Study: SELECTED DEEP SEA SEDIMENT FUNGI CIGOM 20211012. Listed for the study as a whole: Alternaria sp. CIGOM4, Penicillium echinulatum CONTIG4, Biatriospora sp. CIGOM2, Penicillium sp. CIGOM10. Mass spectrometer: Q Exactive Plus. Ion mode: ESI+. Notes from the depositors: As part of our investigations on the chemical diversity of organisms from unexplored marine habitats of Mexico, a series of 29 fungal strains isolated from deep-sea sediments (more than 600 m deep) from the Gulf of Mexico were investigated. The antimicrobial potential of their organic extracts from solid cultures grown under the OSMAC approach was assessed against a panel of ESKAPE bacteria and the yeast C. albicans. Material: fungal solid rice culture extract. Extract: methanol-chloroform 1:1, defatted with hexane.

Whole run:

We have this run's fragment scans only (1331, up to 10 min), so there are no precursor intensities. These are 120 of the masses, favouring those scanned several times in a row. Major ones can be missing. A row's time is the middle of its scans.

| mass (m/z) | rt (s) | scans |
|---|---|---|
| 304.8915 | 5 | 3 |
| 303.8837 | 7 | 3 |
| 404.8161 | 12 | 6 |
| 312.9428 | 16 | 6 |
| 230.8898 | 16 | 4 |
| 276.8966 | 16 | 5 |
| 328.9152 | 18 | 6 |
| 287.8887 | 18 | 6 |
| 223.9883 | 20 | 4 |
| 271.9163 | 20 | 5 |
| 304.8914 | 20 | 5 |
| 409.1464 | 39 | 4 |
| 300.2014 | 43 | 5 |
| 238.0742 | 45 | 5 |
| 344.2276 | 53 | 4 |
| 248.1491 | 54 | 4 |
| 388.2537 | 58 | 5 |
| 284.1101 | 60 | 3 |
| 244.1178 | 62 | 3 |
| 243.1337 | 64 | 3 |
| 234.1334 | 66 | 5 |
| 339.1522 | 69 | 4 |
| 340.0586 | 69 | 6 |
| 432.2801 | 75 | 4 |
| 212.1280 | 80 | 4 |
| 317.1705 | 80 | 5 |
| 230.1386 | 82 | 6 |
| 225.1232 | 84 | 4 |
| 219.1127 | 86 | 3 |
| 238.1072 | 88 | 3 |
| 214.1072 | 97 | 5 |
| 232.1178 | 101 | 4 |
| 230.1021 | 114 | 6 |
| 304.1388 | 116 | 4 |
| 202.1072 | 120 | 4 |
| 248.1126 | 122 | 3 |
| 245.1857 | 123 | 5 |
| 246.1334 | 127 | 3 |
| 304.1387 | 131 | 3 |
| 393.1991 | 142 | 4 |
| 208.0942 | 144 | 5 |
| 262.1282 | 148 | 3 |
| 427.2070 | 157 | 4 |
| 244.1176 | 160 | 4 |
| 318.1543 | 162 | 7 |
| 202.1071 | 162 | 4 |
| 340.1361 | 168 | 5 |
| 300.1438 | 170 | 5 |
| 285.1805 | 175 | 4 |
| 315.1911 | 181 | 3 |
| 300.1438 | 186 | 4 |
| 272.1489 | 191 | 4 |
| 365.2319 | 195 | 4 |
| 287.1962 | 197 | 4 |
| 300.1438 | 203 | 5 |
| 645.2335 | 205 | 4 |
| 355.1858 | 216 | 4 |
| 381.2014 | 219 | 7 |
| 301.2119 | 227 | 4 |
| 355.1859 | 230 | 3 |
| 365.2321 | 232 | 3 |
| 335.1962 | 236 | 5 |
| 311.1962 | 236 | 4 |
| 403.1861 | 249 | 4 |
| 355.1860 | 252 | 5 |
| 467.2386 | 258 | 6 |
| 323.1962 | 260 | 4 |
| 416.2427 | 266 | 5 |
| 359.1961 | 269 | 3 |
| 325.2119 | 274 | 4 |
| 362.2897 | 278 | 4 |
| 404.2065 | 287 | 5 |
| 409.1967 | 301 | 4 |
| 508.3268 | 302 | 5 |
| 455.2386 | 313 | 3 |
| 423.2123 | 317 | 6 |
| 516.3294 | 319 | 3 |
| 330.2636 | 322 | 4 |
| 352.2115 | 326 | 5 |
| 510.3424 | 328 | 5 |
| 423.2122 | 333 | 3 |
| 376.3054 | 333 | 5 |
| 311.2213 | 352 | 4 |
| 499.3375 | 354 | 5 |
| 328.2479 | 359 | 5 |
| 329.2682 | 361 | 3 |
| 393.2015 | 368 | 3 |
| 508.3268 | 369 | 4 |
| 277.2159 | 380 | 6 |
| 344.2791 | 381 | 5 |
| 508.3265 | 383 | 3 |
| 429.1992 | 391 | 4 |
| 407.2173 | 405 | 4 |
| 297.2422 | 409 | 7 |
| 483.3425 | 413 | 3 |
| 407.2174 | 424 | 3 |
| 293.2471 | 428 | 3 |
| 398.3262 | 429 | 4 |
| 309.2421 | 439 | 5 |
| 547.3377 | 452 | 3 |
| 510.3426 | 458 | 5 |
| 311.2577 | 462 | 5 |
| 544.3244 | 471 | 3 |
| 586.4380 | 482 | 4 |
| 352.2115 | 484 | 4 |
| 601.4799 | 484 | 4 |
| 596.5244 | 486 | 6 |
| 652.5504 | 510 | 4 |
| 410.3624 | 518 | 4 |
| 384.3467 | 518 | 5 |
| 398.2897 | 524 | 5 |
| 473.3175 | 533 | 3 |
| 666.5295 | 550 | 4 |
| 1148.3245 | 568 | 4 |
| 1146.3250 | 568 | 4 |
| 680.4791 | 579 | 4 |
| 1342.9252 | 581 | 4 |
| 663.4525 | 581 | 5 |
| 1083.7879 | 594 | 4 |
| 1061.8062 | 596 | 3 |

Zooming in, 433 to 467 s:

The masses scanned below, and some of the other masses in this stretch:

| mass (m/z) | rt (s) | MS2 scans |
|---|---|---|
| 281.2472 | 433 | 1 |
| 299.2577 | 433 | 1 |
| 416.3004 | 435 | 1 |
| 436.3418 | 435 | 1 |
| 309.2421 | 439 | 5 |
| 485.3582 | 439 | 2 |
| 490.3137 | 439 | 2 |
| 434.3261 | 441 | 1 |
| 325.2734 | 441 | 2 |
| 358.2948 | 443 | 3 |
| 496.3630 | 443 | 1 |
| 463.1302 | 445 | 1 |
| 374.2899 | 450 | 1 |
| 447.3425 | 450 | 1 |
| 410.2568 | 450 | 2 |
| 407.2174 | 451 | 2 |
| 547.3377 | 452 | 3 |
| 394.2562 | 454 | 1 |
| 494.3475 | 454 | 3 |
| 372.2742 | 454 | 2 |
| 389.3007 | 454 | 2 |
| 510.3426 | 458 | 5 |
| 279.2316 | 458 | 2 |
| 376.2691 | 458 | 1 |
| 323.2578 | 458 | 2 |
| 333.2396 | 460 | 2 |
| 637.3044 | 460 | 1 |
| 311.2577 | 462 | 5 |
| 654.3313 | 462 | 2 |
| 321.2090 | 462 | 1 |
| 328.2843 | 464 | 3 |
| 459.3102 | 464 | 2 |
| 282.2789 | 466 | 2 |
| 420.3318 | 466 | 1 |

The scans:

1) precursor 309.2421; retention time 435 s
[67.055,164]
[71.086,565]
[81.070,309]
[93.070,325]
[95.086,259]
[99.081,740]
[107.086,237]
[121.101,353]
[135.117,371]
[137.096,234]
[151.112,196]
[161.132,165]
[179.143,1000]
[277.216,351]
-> A weak lead: FA 18:3;O methyl ester, C19H32O3, [M+H]+. Estimated probability 0.64.
Peak formulas, by exact mass:
  67.055 C5H7+
  71.086 C5H11+
  81.070 C6H9+
  93.070 C7H9+
  95.086 C7H11+
  99.081 C6H11O+
  107.086 C8H11+
  121.101 C9H13+ loss of C10H20O3
  135.117 C10H15+ loss of C9H18O3
  137.096 C9H13O+ loss of C10H20O2
  151.112 C10H15O+ loss of C9H18O2
  161.132 C12H17+ loss of C7H16O3
  179.143 C12H19O+ loss of C7H14O2
  277.216 C18H29O2+ loss of CH4O

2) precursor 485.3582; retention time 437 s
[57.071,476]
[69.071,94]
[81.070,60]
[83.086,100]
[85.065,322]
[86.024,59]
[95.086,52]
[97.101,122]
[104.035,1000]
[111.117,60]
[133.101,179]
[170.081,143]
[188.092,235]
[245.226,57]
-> Low-mass fragments fit 133.101 C10H13+, 111.117 C8H15+, 104.035 C3H6NO3+, 97.101 C7H13+, 95.086 C7H11+, 86.024 C3H4NO2+, 85.065 C5H9O+, 83.086 C6H11+, 81.070 C6H9+.

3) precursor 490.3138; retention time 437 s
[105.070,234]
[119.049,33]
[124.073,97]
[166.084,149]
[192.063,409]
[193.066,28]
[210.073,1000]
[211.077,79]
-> Best ion formula, uncertain: C26H45NNaO6+. Estimated probability 0.66.
Peak formulas, by exact mass:
  105.070 C8H9+
  124.073 C5H11NNaO+
  166.084 C7H13NNaO2+
  192.063 C8H11NNaO3+
  210.073 C8H13NNaO4+

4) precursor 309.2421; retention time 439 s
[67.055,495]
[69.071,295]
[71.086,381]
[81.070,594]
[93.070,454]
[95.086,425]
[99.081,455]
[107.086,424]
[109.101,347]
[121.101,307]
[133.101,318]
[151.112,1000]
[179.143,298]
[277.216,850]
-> A weak lead: FA 18:3;O methyl ester, C19H32O3, [M+H]+. Estimated probability 0.62.
Peak formulas, by exact mass:
  67.055 C5H7+
  69.071 C5H9+
  71.086 C5H11+
  81.070 C6H9+
  93.070 C7H9+
  95.086 C7H11+
  99.081 C6H11O+
  107.086 C8H11+
  109.101 C8H13+
  121.101 C9H13+ loss of C10H20O3
  133.101 C10H13+ loss of C9H20O3
  151.112 C10H15O+ loss of C9H18O2
  179.143 C12H19O+ loss of C7H14O2

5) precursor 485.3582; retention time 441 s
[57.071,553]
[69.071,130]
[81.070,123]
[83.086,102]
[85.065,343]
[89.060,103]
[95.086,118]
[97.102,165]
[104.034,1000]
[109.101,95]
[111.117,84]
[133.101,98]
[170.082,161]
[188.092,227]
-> Low-mass fragments fit 170.082 C8H12NO3+, 111.117 C8H15+, 109.101 C8H13+, 104.034 C3H6NO3+, 97.102 C7H13+, 95.086 C7H11+, 89.060 C4H9O2+, 85.065 C5H9O+, 83.086 C6H11+, 81.070 C6H9+.

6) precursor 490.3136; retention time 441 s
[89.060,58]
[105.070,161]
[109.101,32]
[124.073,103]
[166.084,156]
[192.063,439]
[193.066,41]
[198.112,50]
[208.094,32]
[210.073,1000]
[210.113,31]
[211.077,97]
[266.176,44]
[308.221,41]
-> Best ion formula, uncertain: C26H45NNaO6+. Estimated probability 0.66.
Peak formulas, by exact mass:
  105.070 C8H9+
  124.073 C5H11NNaO+
  166.084 C7H13NNaO2+
  192.063 C8H11NNaO3+
  210.073 C8H13NNaO4+
  266.176 C15H24NO3+
  308.221 C16H31NNaO3+ loss of C10H14O3

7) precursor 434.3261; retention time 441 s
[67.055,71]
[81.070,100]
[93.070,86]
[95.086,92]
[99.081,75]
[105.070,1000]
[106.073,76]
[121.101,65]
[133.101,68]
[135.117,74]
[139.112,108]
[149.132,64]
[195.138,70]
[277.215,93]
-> The ion is C26H44NO4+. Estimated probability 1.00.
Peak formulas, by exact mass:
  67.055 C5H7+
  81.070 C6H9+
  93.070 C7H9+
  95.086 C7H11+
  99.081 C6H11O+
  105.070 C8H9+
  121.101 C9H13+
  133.101 C10H13+
  135.117 C10H15+
  139.112 C9H15O+
  149.132 C11H17+
  195.138 C12H19O2+

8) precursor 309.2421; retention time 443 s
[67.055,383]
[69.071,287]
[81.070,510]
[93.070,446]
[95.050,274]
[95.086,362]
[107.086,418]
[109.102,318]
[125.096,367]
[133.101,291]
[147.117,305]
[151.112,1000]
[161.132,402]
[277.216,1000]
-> The ion is C19H33O3+. Estimated probability 1.00.
Peak formulas, by exact mass:
  67.055 C5H7+
  69.071 C5H9+
  81.070 C6H9+
  93.070 C7H9+
  95.050 C6H7O+
  95.086 C7H11+
  107.086 C8H11+
  109.102 C8H13+
  125.096 C8H13O+ loss of C11H20O2
  133.101 C10H13+ loss of C9H20O3
  147.117 C11H15+ loss of C8H18O3
  151.112 C10H15O+ loss of C9H18O2
  161.132 C12H17+ loss of C7H16O3

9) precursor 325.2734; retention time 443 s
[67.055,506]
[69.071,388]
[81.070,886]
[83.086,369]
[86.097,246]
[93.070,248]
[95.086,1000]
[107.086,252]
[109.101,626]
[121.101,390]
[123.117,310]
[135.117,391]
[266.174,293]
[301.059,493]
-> Low-mass fragments fit 135.117 C10H15+, 123.117 C9H15+, 121.101 C9H13+, 109.101 C8H13+, 107.086 C8H11+, 95.086 C7H11+, 93.070 C7H9+, 86.097 C5H12N+, 83.086 C6H11+, 81.070 C6H9+. Often a marker: 86.097 (leucine or isoleucine immonium); isomers are possible.

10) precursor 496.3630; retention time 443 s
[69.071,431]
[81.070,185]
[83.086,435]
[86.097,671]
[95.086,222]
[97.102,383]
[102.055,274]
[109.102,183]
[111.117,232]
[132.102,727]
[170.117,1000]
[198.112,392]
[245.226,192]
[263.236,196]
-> C28H50NO6+; most likely C28H49NO6 as [M+H]+. No structure assigned. Estimated probability 0.79.
Peak formulas, by exact mass:
  69.071 C5H9+
  81.070 C6H9+
  83.086 C6H11+
  86.097 C5H12N+
  95.086 C7H11+
  97.102 C7H13+
  102.055 C4H8NO2+
  109.102 C8H13+
  111.117 C8H15+
  132.102 C6H14NO2+
  170.117 C9H16NO2+
  198.112 C10H16NO3+

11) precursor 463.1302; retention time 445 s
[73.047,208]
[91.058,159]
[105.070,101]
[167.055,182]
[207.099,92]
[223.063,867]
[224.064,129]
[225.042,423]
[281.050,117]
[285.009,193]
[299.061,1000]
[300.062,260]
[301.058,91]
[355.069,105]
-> Low-mass fragments fit 105.070 C8H9+. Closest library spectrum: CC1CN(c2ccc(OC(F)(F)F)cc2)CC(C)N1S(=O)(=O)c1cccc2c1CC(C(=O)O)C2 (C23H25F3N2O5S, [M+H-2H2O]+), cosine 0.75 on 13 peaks; too weak to name it.

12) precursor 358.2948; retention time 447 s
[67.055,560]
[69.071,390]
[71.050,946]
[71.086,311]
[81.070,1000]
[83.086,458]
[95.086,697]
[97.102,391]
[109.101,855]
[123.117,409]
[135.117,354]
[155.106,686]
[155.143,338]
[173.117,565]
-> The ion is C20H40NO4+. Estimated probability 0.99.
Peak formulas, by exact mass:
  67.055 C5H7+
  69.071 C5H9+
  71.050 C4H7O+
  71.086 C5H11+
  81.070 C6H9+
  83.086 C6H11+
  95.086 C7H11+
  97.102 C7H13+
  109.101 C8H13+
  123.117 C9H15+
  135.117 C10H15+
  155.106 C9H15O2+
  155.143 C10H19O+
  173.117 C9H17O3+ loss of C11H23NO

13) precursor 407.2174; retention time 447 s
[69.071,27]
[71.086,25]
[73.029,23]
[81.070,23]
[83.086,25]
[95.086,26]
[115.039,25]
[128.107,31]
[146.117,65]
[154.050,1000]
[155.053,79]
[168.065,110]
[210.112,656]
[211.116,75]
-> Low-mass fragments fit 168.065 C8H10NO3+, 154.050 C7H8NO3+.

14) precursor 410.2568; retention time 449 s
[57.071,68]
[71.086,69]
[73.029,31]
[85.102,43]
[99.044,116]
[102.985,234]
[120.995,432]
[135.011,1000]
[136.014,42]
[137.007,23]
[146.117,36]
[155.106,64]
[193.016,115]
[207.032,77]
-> Best ion formula, uncertain: C19H40NO6S+. Estimated probability 0.66.
Peak formulas, by exact mass:
  57.071 C4H9+
  71.086 C5H11+
  85.102 C6H13+
  99.044 C5H7O2+
  102.985 C3H3O2S+
  120.995 C3H5O3S+
  135.011 C4H7O3S+
  155.106 C9H15O2+
  193.016 C6H9O5S+
Candidates for C19H36O6S [M+NH4]+, with the chance of each:
  15% CCCCCCCCCCCCOC(=O)CCS(=O)(=O)CCC(=O)OC (in silico)
  85% other

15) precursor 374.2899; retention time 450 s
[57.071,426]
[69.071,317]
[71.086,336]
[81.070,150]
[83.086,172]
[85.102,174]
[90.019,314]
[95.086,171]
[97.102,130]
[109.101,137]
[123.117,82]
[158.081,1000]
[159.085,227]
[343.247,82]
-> Best ion formula, uncertain: C20H40NO5+. Estimated probability 0.82.
Peak formulas, by exact mass:
  57.071 C4H9+
  69.071 C5H9+
  71.086 C5H11+
  81.070 C6H9+
  83.086 C6H11+
  85.102 C6H13+
  90.019 C2H4NO3+
  95.086 C7H11+
  97.102 C7H13+
  109.101 C8H13+
  123.117 C9H15+
  158.081 C7H12NO3+

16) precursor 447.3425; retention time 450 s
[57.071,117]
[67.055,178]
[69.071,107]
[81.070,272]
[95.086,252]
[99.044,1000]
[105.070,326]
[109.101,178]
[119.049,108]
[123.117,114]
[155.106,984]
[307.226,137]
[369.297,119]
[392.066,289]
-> Mass differences fit C6H6 to 369.297. Low-mass fragments fit 123.117 C9H15+, 119.049 C8H7O+, 109.101 C8H13+, 105.070 C8H9+, 99.044 C5H7O2+, 95.086 C7H11+, 81.070 C6H9+.

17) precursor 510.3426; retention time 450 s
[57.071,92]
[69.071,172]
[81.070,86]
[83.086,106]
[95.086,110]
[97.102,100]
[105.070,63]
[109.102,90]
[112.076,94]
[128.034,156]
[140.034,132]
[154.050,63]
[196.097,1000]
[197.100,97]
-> Candidate ion formulas, none certain: C28H48NO7+, score 0.58. Assuming C28H48NO7+: peaks explained: 196.097 C10H14NO3+, 154.050 C7H8NO3+, 140.034 C6H6NO3+, 128.034 C5H6NO3+, 112.076 C6H10NO+, 109.102 C8H13+, 105.070 C8H9+, 97.102 C7H13+, 95.086 C7H11+, 83.086 C6H11+, 81.070 C6H9+, 69.071 C5H9+, 57.071 C4H9+.

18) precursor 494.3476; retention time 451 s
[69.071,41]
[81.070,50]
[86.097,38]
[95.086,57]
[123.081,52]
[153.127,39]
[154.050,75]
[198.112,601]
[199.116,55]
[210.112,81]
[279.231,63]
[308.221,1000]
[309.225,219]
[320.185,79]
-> Low-mass fragments fit 123.081 C8H11O+, 95.086 C7H11+.

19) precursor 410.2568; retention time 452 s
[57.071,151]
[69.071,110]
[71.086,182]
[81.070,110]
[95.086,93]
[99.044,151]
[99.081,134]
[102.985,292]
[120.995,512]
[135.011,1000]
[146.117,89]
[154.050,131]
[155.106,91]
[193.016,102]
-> Candidate ion formulas, none certain: C19H40NO6S+, score 0.64. Assuming C19H40NO6S+: fragment formulas: 155.106 C9H15O2+, 154.050 C7H8NO3+, 146.117 C7H16NO2+, 135.011 C4H7O3S+, 120.995 C3H5O3S+, 102.985 C3H3O2S+, 99.081 C6H11O+, 99.044 C5H7O2+, 95.086 C7H11+, 81.070 C6H9+, 71.086 C5H11+, 69.071 C5H9+, 57.071 C4H9+.

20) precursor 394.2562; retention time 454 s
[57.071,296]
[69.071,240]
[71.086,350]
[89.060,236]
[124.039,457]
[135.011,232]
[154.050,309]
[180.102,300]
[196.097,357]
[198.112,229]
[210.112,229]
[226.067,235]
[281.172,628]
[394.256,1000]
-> C20H37NNaO5+; most likely C20H37NO5 as [M+Na]+. No structure assigned. This ion alone may not settle the call. Estimated probability 0.90.
Peak formulas, by exact mass:
  57.071 C4H9+
  69.071 C5H9+
  71.086 C5H11+
  124.039 C6H6NO2+
  154.050 C7H8NO3+
  180.102 C10H14NO2+
  196.097 C10H14NO3+
  198.112 C10H16NO3+ loss of C10H21NaO2
  210.112 C11H16NO3+
  394.256 C20H37NNaO5+ (precursor)

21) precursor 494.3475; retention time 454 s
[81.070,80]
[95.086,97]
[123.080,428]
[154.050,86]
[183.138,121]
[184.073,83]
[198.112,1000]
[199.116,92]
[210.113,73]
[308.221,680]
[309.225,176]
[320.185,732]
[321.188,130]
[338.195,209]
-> Low-mass fragments fit 154.050 C7H8NO3+, 123.080 C8H11O+, 95.086 C7H11+, 81.070 C6H9+.

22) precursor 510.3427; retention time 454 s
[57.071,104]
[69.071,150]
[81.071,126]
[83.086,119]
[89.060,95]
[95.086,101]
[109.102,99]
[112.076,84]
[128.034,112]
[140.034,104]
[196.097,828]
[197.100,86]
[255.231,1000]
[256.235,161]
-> Best ion formula, uncertain: C28H48NO7+. This spectrum alone may not be enough to confirm it. Estimated probability 0.68.
Peak formulas, by exact mass:
  57.071 C4H9+
  69.071 C5H9+
  81.071 C6H9+
  83.086 C6H11+
  95.086 C7H11+
  109.102 C8H13+
  196.097 C10H14NO3+
  255.231 C16H31O2+

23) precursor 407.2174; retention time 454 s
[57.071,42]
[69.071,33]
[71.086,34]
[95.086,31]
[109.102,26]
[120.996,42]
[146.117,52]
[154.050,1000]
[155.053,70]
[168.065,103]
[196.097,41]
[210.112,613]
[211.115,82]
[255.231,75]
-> Low-mass fragments fit 168.065 C8H10NO3+, 154.050 C7H8NO3+, 146.117 C7H16NO2+.

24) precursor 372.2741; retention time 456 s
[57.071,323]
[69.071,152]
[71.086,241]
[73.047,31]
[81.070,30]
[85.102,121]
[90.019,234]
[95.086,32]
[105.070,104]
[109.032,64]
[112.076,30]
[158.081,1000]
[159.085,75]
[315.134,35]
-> Comes out with scan 20, and together they fit one molecule, C20H37NO5, as [M+Na]+ there and [M+H]+ here. So this ion is probably C20H38NO5+.
Peak formulas, by exact mass:
  57.071 C4H9+
  69.071 C5H9+
  71.086 C5H11+
  85.102 C6H13+
  90.019 C2H4NO3+
  105.070 C8H9+
  158.081 C7H12NO3+

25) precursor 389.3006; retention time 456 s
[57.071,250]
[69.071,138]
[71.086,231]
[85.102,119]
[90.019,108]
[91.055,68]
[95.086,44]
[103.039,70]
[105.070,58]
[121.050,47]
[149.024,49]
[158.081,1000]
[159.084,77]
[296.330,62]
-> Elutes with scan 20, and the two masses fit one molecule, C20H37NO5, as [M+Na]+ there and [M+NH4]+ here. That would make the ion C20H41N2O5+.
Peak formulas, by exact mass:
  57.071 C4H9+
  69.071 C5H9+
  71.086 C5H11+
  85.102 C6H13+
  90.019 C2H4NO3+
  91.055 C7H7+
  95.086 C7H11+
  103.039 C4H7O3+
  105.070 C8H9+
  121.050 C4H9O4+
  149.024 C8H5O3+
  158.081 C7H12NO3+

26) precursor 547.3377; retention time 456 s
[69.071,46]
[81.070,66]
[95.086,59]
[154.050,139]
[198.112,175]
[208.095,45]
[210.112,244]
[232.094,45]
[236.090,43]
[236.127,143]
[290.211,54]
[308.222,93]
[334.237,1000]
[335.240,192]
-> Low-mass fragments fit 154.050 C7H8NO3+, 95.086 C7H11+, 81.070 C6H9+.

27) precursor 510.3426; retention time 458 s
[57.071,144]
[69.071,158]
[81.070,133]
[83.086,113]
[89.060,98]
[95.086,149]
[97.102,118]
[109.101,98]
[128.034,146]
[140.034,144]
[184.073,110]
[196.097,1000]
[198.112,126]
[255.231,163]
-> Low-mass fragments fit 140.034 C6H6NO3+, 128.034 C5H6NO3+, 109.101 C8H13+, 97.102 C7H13+, 95.086 C7H11+, 89.060 C4H9O2+, 83.086 C6H11+, 81.070 C6H9+.

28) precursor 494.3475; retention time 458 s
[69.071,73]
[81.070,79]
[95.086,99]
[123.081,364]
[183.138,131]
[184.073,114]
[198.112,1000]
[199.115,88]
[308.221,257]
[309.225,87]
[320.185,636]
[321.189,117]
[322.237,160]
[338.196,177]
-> Low-mass fragments fit 123.081 C8H11O+, 95.086 C7H11+, 81.070 C6H9+.

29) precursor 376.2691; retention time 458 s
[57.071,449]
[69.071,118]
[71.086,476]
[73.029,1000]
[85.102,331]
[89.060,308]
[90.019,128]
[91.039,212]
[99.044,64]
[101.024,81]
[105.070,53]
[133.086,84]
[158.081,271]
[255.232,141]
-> Best ion formula, uncertain: C19H38NO6+. Estimated probability 0.88.
Peak formulas, by exact mass:
  57.071 C4H9+
  69.071 C5H9+
  71.086 C5H11+
  73.029 C3H5O2+
  85.102 C6H13+
  89.060 C4H9O2+
  91.039 C3H7O3+
  99.044 C5H7O2+
  101.024 C4H5O3+
  105.070 C8H9+
  133.086 C6H13O3+
  158.081 C7H12NO3+
  255.232 C16H31O2+ loss of C3H7NO4

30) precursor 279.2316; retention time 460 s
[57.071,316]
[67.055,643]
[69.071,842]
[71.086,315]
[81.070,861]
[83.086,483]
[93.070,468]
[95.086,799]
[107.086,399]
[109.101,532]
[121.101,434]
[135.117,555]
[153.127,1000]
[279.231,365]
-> The ion is C18H31O2+. Estimated probability 1.00.
Peak formulas, by exact mass:
  57.071 C4H9+
  67.055 C5H7+
  69.071 C5H9+
  71.086 C5H11+
  81.070 C6H9+ loss of C12H22O2
  83.086 C6H11+ loss of C12H20O2
  93.070 C7H9+ loss of C11H22O2
  95.086 C7H11+ loss of C11H20O2
  107.086 C8H11+ loss of C10H20O2
  109.101 C8H13+ loss of C10H18O2
  121.101 C9H13+ loss of C9H18O2
  135.117 C10H15+ loss of C8H16O2
  153.127 C10H17O+ loss of C8H14O
  279.231 C18H31O2+ (precursor)

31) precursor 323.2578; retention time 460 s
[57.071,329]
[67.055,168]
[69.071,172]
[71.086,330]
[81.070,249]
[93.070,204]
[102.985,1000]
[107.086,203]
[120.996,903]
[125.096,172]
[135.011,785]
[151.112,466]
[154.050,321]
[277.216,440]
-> C20H35O3+; most likely C20H34O3 as [M+H]+. No structure assigned. Estimated probability 0.82.
Peak formulas, by exact mass:
  57.071 C4H9+
  67.055 C5H7+
  69.071 C5H9+
  71.086 C5H11+
  81.070 C6H9+
  93.070 C7H9+
  107.086 C8H11+
  125.096 C8H13O+ loss of C12H22O2
  151.112 C10H15O+ loss of C10H20O2
  277.216 C18H29O2+ loss of C2H6O

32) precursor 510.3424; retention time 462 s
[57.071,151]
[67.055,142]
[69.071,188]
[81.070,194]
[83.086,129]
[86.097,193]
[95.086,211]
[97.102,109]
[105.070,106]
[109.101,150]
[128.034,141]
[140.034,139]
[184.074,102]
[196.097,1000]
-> Best ion formula, uncertain: C28H48NO7+. This spectrum alone may not be enough to confirm it. Estimated probability 0.56.
Peak formulas, by exact mass:
  57.071 C4H9+
  67.055 C5H7+
  69.071 C5H9+
  81.070 C6H9+
  83.086 C6H11+
  95.086 C7H11+
  97.102 C7H13+
  105.070 C8H9+
  109.101 C8H13+
  196.097 C10H14NO3+

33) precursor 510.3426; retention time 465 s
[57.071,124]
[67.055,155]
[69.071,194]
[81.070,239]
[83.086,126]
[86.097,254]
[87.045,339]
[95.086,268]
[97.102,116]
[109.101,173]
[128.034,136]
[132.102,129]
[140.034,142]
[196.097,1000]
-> Candidate ion formulas, none certain: C28H48NO7+, score 0.67. Assuming C28H48NO7+: assigned product ions: 196.097 C10H14NO3+, 140.034 C6H6NO3+, 132.102 C6H14NO2+, 128.034 C5H6NO3+, 109.101 C8H13+, 97.102 C7H13+, 95.086 C7H11+, 87.045 C4H7O2+, 86.097 C5H12N+, 83.086 C6H11+, 81.070 C6H9+, 69.071 C5H9+, 67.055 C5H7+, 57.071 C4H9+.

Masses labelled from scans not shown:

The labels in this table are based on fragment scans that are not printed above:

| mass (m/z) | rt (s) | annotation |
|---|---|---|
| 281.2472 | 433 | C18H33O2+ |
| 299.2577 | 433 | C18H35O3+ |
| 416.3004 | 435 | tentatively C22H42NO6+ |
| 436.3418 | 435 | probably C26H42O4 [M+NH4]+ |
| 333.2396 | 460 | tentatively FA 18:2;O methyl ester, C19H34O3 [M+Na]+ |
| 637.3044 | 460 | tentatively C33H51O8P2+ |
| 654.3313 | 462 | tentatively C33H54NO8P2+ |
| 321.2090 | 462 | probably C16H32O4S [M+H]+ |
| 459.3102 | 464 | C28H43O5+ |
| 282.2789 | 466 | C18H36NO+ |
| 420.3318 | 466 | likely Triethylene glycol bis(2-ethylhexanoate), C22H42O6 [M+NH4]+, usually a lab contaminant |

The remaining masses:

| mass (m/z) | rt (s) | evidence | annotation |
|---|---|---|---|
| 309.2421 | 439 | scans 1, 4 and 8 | tentatively FA 18:3;O methyl ester, C19H32O3 [M+H]+ |
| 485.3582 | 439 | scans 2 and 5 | unlabelled |
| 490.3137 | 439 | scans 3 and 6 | tentatively C26H45NNaO6+ |
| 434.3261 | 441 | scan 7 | C26H44NO4+ |
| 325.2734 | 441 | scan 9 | unlabelled |
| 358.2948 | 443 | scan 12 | C20H40NO4+ |
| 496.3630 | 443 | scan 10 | probably C28H49NO6 [M+H]+ |
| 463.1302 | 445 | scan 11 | unlabelled |
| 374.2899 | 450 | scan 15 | tentatively C20H40NO5+ |
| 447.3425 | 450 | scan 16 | unlabelled |
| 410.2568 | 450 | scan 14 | tentatively C19H40NO6S+ |
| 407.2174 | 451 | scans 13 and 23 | unlabelled |
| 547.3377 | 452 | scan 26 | unlabelled |
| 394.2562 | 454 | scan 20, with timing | probably [M+Na]+ of the molecule that gives 372.2742 (C20H37NO5) |
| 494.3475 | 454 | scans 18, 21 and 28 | unlabelled |
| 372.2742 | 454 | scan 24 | probably C20H37NO5 [M+H]+ |
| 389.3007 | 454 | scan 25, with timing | probably [M+NH4]+ of the molecule that gives 372.2742 (C20H37NO5) |
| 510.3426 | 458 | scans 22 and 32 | tentatively C28H48NO7+ |
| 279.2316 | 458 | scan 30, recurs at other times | C18H31O2+ (perhaps background, or a peak's tail) |
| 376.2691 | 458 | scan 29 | tentatively C19H38NO6+ |
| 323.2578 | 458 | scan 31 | probably C20H34O3 [M+H]+ |
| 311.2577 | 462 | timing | probably [M+H]+ of the molecule that gives 333.2396 (tentatively FA 18:2;O methyl ester) |
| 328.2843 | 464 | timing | probably [M+NH4]+ of the molecule that gives 333.2396 (tentatively FA 18:2;O methyl ester) |

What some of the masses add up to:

- At 454 s, 3 masses probably come from one molecule, C20H37NO5: 372.2742 [M+H]+, 394.2562 [M+Na]+ and 389.3007 [M+NH4]+.
- At 460 s, 3 masses probably come from one molecule, tentatively FA 18:2;O methyl ester (C19H34O3): 333.2396 [M+Na]+, 311.2577 [M+H]+ and 328.2843 [M+NH4]+.